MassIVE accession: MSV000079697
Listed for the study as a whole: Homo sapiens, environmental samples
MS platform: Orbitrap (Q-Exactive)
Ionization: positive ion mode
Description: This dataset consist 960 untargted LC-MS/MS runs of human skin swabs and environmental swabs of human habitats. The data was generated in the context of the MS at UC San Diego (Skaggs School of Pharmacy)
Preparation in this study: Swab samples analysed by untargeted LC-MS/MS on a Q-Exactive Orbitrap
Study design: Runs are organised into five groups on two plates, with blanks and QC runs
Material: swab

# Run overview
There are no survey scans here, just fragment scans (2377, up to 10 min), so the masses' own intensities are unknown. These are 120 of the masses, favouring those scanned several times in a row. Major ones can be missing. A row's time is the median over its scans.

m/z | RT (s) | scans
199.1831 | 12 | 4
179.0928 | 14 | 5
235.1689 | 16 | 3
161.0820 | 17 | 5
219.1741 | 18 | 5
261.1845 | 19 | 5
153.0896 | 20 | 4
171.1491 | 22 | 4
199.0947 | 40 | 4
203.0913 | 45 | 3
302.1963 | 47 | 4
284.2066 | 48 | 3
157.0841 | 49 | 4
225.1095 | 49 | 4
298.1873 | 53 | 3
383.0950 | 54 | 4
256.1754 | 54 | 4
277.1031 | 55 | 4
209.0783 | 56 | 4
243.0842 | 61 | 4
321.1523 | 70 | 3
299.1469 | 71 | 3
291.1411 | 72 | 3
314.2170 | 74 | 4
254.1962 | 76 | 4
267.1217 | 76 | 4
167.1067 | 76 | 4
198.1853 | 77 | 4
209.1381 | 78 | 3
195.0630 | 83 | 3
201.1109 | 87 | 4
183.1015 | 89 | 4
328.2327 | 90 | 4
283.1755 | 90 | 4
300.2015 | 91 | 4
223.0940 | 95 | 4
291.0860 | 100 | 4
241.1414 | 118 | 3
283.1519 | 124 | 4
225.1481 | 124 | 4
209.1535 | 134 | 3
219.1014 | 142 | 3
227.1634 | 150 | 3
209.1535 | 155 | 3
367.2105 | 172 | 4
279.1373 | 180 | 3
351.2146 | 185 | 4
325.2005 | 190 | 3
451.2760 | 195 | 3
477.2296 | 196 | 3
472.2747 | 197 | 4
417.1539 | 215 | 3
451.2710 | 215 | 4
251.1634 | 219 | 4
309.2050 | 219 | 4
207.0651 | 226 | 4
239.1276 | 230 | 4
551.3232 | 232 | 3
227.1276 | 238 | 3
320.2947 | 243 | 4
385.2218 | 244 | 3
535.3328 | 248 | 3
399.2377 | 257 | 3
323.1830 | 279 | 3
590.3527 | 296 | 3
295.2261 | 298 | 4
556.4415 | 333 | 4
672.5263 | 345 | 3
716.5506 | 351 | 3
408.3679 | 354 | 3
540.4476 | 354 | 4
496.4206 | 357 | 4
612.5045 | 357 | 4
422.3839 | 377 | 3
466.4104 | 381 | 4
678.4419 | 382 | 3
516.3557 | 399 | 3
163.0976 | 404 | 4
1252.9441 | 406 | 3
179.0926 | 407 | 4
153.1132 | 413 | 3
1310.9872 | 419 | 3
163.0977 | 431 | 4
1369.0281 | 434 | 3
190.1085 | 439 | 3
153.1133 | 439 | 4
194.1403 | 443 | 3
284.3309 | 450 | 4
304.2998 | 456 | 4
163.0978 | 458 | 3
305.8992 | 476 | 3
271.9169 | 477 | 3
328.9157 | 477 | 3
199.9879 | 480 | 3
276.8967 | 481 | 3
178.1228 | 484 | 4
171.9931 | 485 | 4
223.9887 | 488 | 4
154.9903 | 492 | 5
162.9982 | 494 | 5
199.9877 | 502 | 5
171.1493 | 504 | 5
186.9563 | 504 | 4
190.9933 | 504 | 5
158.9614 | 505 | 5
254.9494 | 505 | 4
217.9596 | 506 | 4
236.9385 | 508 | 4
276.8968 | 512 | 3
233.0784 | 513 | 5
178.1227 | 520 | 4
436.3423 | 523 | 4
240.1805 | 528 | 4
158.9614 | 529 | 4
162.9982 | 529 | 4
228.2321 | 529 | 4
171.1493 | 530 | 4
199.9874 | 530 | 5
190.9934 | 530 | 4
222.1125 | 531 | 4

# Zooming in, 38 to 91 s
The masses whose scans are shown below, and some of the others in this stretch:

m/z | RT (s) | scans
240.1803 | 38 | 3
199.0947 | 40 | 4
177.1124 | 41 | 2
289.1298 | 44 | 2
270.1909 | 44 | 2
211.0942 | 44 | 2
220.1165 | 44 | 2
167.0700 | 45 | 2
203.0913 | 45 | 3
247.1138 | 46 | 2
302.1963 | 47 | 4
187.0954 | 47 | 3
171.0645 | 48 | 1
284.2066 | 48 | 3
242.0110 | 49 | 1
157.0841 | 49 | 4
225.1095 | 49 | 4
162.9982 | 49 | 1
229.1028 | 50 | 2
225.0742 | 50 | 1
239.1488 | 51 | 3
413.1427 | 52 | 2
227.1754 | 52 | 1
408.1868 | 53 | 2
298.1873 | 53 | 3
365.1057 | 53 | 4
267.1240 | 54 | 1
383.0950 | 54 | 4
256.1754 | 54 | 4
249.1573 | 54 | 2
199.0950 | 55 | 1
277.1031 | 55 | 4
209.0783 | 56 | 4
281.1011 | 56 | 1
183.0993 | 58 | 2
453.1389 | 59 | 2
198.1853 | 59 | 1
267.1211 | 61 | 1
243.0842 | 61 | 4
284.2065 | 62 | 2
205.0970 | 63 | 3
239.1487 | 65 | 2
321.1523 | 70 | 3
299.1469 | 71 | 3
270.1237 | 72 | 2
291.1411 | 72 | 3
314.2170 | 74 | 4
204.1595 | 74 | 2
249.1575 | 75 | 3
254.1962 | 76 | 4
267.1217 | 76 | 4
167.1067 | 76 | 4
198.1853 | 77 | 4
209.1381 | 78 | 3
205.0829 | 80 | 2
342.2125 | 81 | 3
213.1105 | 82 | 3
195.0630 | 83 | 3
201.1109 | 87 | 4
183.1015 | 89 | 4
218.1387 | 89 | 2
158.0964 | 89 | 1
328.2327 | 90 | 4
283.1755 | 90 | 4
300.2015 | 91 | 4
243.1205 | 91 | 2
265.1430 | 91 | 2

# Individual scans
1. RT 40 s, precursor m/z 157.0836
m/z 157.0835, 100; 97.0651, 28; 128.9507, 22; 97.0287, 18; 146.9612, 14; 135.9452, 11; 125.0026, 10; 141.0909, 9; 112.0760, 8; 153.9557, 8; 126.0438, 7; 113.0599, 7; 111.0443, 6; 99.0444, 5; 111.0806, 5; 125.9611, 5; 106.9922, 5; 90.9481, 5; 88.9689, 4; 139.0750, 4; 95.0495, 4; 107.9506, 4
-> Tentative composition C6H14NaO3+. This spectrum alone may not be enough to confirm it.

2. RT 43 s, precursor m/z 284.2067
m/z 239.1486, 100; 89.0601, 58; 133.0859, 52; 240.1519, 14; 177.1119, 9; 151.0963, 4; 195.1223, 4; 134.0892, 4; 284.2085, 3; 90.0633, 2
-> Tentatively 3,6,9,12,15-Pentaoxaheptadecan-1-ol, CCOCCOCCOCCOCCOCCO (C12H26O6, [M+NH4]+). Confidence 0.55. Likely class: Organooxygen compounds.
Fragment ions: 89.0601: C4H9O2+ | 133.0859: C6H13O3+ | 151.0963: C6H15O4+ (C6H15NO2 lost) | 239.1486: C10H23O6+ (C2H7N lost) | 284.2085: C12H30NO6+ (precursor)
Possible structures for C12H26O6 [M+NH4]+ (probability): 3,6,9,12,15-Pentaoxaheptadecan-1-ol, CCOCCOCCOCCOCCOCCO 0.55 | something else 0.45

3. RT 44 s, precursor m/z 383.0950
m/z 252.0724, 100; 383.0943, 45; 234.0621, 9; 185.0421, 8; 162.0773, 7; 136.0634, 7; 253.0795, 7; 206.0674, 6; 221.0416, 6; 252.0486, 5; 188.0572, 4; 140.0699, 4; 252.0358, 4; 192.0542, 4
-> Tentative composition C15H20NaO10+. Some main peaks are unassigned, so the spectrum may be mixed.

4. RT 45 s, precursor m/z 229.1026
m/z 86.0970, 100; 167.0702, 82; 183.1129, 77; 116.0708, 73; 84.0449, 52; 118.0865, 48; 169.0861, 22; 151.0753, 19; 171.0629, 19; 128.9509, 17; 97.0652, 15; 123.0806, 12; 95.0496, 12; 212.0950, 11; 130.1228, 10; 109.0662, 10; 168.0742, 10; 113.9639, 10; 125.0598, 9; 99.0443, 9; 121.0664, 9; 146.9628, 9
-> Small ions: 130.1228 C7H16NO+, 125.0598 C7H9O2+, 123.0806 C8H11O+, 118.0865 C5H12NO2+, 116.0708 C5H10NO2+, 99.0443 C5H7O2+, 97.0652 C6H9O+, 95.0496 C6H7O+, 86.0970 C5H12N+, 84.0449 C4H6NO+. No formula scored well. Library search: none.

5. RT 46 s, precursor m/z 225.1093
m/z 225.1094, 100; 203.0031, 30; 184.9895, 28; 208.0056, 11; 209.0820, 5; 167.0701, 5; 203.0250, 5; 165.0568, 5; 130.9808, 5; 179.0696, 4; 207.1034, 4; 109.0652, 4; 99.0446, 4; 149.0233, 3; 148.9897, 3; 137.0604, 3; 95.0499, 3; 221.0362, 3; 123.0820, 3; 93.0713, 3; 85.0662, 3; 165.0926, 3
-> Tentative composition C10H18NaO4+. This scan alone may not settle the call.

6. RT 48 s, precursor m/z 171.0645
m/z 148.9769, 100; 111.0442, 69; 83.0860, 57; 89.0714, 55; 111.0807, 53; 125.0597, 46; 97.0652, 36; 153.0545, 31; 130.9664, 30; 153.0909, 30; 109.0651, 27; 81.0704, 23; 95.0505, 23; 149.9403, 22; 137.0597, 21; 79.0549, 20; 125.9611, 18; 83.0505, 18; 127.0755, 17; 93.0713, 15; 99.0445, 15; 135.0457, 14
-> The ion is C8H11O4+. This scan alone may not settle the call.

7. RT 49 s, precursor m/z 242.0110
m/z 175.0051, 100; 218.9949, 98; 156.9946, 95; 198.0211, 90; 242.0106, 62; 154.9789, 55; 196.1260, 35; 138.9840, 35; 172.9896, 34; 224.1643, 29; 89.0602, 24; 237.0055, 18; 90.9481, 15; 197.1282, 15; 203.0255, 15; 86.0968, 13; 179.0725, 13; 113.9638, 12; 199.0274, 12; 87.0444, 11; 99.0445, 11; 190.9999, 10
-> Likely iron adduct ion: FeC8H12NO4+. Confidence 0.80.

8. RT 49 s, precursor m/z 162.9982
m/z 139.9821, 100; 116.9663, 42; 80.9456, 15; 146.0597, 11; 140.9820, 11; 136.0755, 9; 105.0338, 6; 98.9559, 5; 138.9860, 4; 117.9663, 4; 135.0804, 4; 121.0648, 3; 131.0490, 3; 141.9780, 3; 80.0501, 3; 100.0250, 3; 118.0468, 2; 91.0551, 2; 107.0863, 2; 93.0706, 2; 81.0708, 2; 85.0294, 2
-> Likely inorganic or metal-containing ion. Confidence 0.80.

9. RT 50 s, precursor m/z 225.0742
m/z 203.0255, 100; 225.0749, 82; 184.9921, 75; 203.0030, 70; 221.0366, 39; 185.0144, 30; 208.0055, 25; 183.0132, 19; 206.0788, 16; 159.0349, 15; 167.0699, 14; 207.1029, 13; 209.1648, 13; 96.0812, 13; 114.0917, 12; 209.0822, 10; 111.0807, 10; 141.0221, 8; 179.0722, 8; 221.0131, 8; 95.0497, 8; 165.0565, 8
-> Tentative composition C9H14NaO5+. Another ion of the same compound would help confirm this.

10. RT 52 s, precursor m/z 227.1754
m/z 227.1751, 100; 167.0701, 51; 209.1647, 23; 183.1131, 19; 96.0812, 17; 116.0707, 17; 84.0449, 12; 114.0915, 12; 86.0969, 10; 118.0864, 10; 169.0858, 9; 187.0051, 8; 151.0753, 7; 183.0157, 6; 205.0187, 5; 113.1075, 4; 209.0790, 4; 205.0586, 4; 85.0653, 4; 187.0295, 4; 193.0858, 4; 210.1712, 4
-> The ion is C12H23N2O2+. This scan alone may not settle the call. Confidence 0.91.
Fragment ions: 84.0449: C4H6NO+ (C8H17NO lost) | 85.0653: C5H9O+ (C7H14N2O lost) | 86.0969: C5H12N+ (C7H11NO2 lost) | 96.0812: C6H10N+ (C6H13NO2 lost) | 113.1075: C6H13N2+ (C6H10O2 lost) | 114.0915: C6H12NO+ (C6H11NO lost) | 116.0707: C5H10NO2+ (C7H13N lost) | 118.0864: C5H12NO2+ (C7H11N lost) | 183.1131: C9H15N2O2+ (C3H8 lost) | 209.1647: C12H21N2O+ (H2O lost) | 227.1751: C12H23N2O2+ (precursor)

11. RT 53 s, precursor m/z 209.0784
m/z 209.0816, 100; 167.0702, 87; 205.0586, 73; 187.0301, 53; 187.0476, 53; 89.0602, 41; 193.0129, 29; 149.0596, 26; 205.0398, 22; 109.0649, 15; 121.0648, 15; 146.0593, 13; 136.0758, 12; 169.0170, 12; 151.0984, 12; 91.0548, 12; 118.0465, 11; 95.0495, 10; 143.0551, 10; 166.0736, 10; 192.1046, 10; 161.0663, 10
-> Mass differences fit HNCO to 166.0736. Small ions: 136.0758 C8H10NO+, 109.0649 C7H9O+, 95.0495 C6H7O+, 89.0602 C4H9O2+. No formula scored well. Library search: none.

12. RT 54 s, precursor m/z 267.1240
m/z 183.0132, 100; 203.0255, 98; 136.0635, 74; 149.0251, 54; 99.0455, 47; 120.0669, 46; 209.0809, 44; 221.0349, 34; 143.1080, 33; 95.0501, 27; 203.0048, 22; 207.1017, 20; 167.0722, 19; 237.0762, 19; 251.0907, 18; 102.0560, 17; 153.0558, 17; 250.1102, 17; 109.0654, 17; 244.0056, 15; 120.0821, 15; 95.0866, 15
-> Small ions: 109.0654 C7H9O+. No formula scored well. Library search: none.

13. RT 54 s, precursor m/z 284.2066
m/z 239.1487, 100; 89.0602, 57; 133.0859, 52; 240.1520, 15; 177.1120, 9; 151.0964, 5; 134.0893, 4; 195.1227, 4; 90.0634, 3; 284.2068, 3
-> Tentatively 3,6,9,12,15-Pentaoxaheptadecan-1-ol, CCOCCOCCOCCOCCOCCO (C12H26O6, [M+NH4]+). Confidence 0.55.
Fragment ions: 89.0602: C4H9O2+ | 133.0859: C6H13O3+ | 151.0964: C6H15O4+ (C6H15NO2 lost) | 239.1487: C10H23O6+ (C2H7N lost) | 284.2068: C12H30NO6+ (precursor)
Possible structures for C12H26O6 [M+NH4]+ (probability): 3,6,9,12,15-Pentaoxaheptadecan-1-ol, CCOCCOCCOCCOCCOCCO 0.55 | something else 0.45

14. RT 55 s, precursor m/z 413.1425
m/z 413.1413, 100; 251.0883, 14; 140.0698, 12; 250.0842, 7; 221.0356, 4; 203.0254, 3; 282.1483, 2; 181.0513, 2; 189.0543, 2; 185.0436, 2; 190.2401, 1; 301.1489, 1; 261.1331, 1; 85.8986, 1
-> Likely formula C17H26O10 ([M+Na]+, ion C17H26NaO10+).

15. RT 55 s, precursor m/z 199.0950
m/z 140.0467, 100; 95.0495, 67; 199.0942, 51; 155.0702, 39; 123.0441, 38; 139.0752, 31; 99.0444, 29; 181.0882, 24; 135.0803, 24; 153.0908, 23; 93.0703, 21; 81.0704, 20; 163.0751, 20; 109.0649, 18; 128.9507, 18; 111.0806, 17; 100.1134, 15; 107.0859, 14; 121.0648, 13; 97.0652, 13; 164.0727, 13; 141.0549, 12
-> Mass differences fit 2 H2O to 163.0751, CH2O2 to 153.0908, C2H4O2 to 139.0752, CH2O2 + H2O to 135.0803. Small ions: 141.0549 C7H9O3+, 123.0441 C7H7O2+, 121.0648 C8H9O+, 111.0806 C7H11O+, 109.0649 C7H9O+, 107.0859 C8H11+, 99.0444 C5H7O2+, 97.0652 C6H9O+, 95.0495 C6H7O+, 93.0703 C7H9+. No formula scored well. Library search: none.

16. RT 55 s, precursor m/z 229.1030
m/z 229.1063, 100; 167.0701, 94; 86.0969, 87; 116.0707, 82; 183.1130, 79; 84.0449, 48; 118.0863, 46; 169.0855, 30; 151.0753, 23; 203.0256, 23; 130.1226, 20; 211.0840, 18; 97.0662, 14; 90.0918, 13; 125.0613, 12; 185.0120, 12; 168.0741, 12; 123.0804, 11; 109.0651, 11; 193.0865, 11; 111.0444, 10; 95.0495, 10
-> Small ions: 84.0449 C4H6NO+. No formula scored well. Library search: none.

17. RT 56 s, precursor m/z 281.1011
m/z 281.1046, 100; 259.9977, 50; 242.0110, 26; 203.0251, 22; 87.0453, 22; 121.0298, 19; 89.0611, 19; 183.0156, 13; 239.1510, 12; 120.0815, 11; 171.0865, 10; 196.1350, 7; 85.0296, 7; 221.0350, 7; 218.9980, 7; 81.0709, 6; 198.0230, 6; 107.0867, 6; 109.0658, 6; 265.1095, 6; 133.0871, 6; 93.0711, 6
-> Small ions: 120.0815 C8H10N+. No formula scored well. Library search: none.

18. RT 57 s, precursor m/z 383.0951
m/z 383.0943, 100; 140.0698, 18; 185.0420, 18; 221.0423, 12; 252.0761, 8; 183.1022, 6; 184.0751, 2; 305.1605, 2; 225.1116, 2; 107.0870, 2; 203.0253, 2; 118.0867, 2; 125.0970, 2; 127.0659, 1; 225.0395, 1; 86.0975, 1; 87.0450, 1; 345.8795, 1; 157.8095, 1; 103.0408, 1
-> The ion is C15H20NaO10+. Confidence 0.99.
Fragment ions: 87.0450: C4H7O2+ | 125.0970: C8H13O+ | 183.1022: C10H15O3+ (C5H5NaO7 lost) | 185.0420: C6H10NaO5+ (C9H10O5 lost) | 221.0423: C9H10NaO5+ (C6H10O5 lost) | 225.0395: C10H9O6+ (C5H11NaO4 lost) | 225.1116: C12H17O4+ (C3H3NaO6 lost) | 383.0943: C15H20NaO10+ (precursor)

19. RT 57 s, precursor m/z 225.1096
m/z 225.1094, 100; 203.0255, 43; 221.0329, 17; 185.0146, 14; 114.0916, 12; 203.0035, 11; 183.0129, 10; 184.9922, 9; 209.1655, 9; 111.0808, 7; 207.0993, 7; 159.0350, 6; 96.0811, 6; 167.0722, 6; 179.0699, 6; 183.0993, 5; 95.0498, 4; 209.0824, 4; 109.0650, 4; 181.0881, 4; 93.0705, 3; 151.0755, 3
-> Likely formula C10H18O4 ([M+Na]+, ion C10H18NaO4+).

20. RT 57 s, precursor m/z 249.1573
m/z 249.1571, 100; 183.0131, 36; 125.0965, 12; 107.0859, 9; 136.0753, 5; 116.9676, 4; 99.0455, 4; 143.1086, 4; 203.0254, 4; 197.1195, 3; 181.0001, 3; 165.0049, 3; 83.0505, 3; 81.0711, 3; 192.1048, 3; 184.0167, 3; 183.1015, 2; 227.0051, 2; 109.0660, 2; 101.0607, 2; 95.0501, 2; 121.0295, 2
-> The ion is C12H22N2NaO2+. This scan alone may not settle the call.

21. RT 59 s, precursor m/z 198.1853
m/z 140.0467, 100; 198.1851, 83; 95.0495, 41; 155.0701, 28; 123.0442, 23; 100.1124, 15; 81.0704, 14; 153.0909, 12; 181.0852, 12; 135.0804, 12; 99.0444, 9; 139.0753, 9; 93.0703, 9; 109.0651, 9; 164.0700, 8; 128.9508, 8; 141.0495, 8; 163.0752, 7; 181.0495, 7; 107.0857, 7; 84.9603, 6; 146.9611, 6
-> Likely formula C12H23NO ([M+H]+, ion C12H24NO+). Some main peaks are unassigned, so the spectrum may be mixed.

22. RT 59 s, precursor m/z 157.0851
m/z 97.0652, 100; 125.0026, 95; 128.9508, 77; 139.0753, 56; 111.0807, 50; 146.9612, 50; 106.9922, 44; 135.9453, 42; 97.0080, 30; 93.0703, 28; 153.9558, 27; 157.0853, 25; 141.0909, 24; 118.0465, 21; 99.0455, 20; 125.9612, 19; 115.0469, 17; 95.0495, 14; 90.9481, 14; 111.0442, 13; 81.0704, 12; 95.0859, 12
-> Likely formula C8H12O3 ([M+H]+, ion C8H13O3+). Some main peaks are unassigned, so the spectrum may be mixed.

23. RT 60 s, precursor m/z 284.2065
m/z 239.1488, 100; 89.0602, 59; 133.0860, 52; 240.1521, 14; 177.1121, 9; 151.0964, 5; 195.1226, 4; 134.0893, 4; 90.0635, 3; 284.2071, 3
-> Tentatively 3,6,9,12,15-Pentaoxaheptadecan-1-ol, CCOCCOCCOCCOCCOCCO (C12H26O6, [M+NH4]+). Confidence 0.55.
Fragment ions: 89.0602: C4H9O2+ | 133.0860: C6H13O3+ | 151.0964: C6H15O4+ (C6H15NO2 lost) | 195.1226: C8H19O5+ (C4H11NO lost) | 239.1488: C10H23O6+ (C2H7N lost) | 284.2071: C12H30NO6+ (precursor)
Possible structures for C12H26O6 [M+NH4]+ (probability): 3,6,9,12,15-Pentaoxaheptadecan-1-ol, CCOCCOCCOCCOCCOCCO 0.55 | something else 0.45

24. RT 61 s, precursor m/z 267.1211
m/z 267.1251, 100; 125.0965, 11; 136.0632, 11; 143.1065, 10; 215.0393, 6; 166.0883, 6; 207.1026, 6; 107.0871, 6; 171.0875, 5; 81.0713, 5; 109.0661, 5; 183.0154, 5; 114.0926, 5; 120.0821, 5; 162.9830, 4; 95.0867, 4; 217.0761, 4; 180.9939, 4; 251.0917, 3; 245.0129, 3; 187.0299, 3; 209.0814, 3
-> Small ions: 171.0875 C6H11N4O2+, 125.0965 C8H13O+. No formula scored well. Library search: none.

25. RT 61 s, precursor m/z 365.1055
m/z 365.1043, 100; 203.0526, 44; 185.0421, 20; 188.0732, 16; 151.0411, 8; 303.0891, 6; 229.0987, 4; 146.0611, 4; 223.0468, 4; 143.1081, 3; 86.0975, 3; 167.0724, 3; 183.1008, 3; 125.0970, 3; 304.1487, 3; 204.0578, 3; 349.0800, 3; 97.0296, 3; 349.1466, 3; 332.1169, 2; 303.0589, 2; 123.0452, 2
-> Likely formula C12H22O11 ([M+Na]+, ion C12H22NaO11+). Confidence 0.74.
Fragment ions: 125.0970: C8H13O+ | 183.1008: C10H15O3+ | 185.0421: C6H10NaO5+ (C6H12O6 lost) | 203.0526: C6H12NaO6+ (C6H10O5 lost) | 365.1043: C12H22NaO11+ (precursor)

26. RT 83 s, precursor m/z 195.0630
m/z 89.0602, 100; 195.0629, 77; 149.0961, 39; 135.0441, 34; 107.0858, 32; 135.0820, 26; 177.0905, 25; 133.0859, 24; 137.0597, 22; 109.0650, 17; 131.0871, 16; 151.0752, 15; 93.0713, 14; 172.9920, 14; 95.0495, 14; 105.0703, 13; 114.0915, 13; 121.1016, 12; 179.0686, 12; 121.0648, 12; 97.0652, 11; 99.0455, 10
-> The ion is C8H12NaO4+. Another ion of the same compound would help confirm this. Confidence 0.95.
Fragment ions: 89.0602: C4H9O2+ (C4H3NaO2 lost) | 95.0495: C6H7O+ (C2H5NaO3 lost) | 97.0652: C6H9O+ (C2H3NaO3 lost) | 109.0650: C7H9O+ (CH3NaO3 lost) | 121.0648: C8H9O+ | 135.0441: C8H7O2+ | 137.0597: C8H9O2+ | 195.0629: C8H12NaO4+ (precursor)

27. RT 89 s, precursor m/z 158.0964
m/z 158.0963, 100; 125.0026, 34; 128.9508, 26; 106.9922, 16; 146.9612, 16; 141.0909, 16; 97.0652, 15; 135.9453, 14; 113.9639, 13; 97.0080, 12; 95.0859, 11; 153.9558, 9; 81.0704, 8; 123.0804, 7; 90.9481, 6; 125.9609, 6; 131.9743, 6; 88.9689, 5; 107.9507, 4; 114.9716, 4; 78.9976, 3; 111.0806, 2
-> Small ions: 95.0859 C7H11+, 81.0704 C6H9+. No formula scored well. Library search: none.

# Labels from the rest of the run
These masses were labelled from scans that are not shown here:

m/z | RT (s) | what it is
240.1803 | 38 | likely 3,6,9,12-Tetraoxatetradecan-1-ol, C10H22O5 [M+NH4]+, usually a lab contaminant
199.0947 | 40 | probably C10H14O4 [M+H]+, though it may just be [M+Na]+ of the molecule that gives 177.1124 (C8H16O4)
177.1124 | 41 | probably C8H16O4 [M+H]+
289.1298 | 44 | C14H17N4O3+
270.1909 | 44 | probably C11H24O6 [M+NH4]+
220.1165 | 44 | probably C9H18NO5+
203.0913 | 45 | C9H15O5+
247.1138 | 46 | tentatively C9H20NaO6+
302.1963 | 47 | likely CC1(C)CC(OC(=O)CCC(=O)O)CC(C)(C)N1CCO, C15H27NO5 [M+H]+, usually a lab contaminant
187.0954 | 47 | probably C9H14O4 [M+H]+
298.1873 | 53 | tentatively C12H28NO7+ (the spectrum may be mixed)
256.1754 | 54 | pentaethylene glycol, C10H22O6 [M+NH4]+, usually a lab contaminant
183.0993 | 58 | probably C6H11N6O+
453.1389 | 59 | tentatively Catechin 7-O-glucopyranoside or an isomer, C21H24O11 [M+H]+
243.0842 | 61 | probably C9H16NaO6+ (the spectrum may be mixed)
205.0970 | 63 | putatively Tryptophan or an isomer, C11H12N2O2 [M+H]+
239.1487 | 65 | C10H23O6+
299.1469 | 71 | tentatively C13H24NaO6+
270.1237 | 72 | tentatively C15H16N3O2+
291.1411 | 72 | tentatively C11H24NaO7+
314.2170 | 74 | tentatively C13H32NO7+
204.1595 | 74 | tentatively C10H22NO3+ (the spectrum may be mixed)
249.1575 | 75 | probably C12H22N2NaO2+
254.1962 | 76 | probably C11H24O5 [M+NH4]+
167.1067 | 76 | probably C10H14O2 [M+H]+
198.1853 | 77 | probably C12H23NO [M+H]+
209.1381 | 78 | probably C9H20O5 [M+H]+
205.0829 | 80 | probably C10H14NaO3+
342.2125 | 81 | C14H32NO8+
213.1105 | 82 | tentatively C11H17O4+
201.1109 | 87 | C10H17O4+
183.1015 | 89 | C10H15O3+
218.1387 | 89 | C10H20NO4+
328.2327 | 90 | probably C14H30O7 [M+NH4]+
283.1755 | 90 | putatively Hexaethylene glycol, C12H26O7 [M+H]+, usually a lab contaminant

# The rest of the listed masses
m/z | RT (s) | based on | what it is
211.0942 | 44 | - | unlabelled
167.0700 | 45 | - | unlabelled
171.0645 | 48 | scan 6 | probably C8H11O4+
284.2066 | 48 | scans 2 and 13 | tentatively 3,6,9,12,15-Pentaoxaheptadecan-1-ol, C12H26O6 [M+NH4]+, usually a lab contaminant
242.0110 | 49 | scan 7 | probably an iron adduct ion
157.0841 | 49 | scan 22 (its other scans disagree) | probably C8H12O3 [M+H]+ (the spectrum may be mixed)
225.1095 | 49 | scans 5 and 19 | probably C10H18O4 [M+Na]+
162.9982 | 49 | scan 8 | probably an inorganic or metal-containing ion
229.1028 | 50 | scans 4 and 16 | unlabelled
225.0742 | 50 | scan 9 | tentatively C9H14NaO5+
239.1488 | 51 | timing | probably [M+H]+ of the molecule that gives 256.1754 (pentaethylene glycol), usually a lab contaminant
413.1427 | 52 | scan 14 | probably C17H26O10 [M+Na]+
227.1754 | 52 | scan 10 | probably C12H23N2O2+
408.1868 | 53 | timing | probably [M+NH4]+ of the molecule that gives 413.1427 (C17H26O10)
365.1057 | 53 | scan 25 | probably C12H22O11 [M+Na]+
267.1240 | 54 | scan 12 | unlabelled
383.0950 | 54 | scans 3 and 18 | tentatively C15H20NaO10+ (the spectrum may be mixed)
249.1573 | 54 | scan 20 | probably C12H22N2NaO2+
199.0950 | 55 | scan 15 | unlabelled
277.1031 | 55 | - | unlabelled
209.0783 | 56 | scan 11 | unlabelled
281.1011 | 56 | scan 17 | unlabelled
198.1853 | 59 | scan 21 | probably C12H23NO [M+H]+ (the spectrum may be mixed)
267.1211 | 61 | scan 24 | unlabelled
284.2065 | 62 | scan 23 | tentatively 3,6,9,12,15-Pentaoxaheptadecan-1-ol, C12H26O6 [M+NH4]+, usually a lab contaminant
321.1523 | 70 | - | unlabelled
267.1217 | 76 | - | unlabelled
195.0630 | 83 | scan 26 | probably C8H12NaO4+
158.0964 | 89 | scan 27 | unlabelled
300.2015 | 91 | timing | probably [M+NH4]+ of the molecule that gives 283.1755 (putatively Hexaethylene glycol), usually a lab contaminant
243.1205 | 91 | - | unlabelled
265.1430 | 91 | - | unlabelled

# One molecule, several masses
- At 52 s, 2 masses probably come from one molecule, C17H26O10: 413.1427 [M+Na]+ and 408.1868 [M+NH4]+.
- At 54 s, 2 masses probably come from one molecule, pentaethylene glycol (C10H22O6), usually a lab contaminant: 256.1754 [M+NH4]+ and 239.1488 [M+H]+.
- At 90 s, 2 masses probably come from one molecule, putatively Hexaethylene glycol (C12H26O7), usually a lab contaminant: 283.1755 [M+H]+ and 300.2015 [M+NH4]+.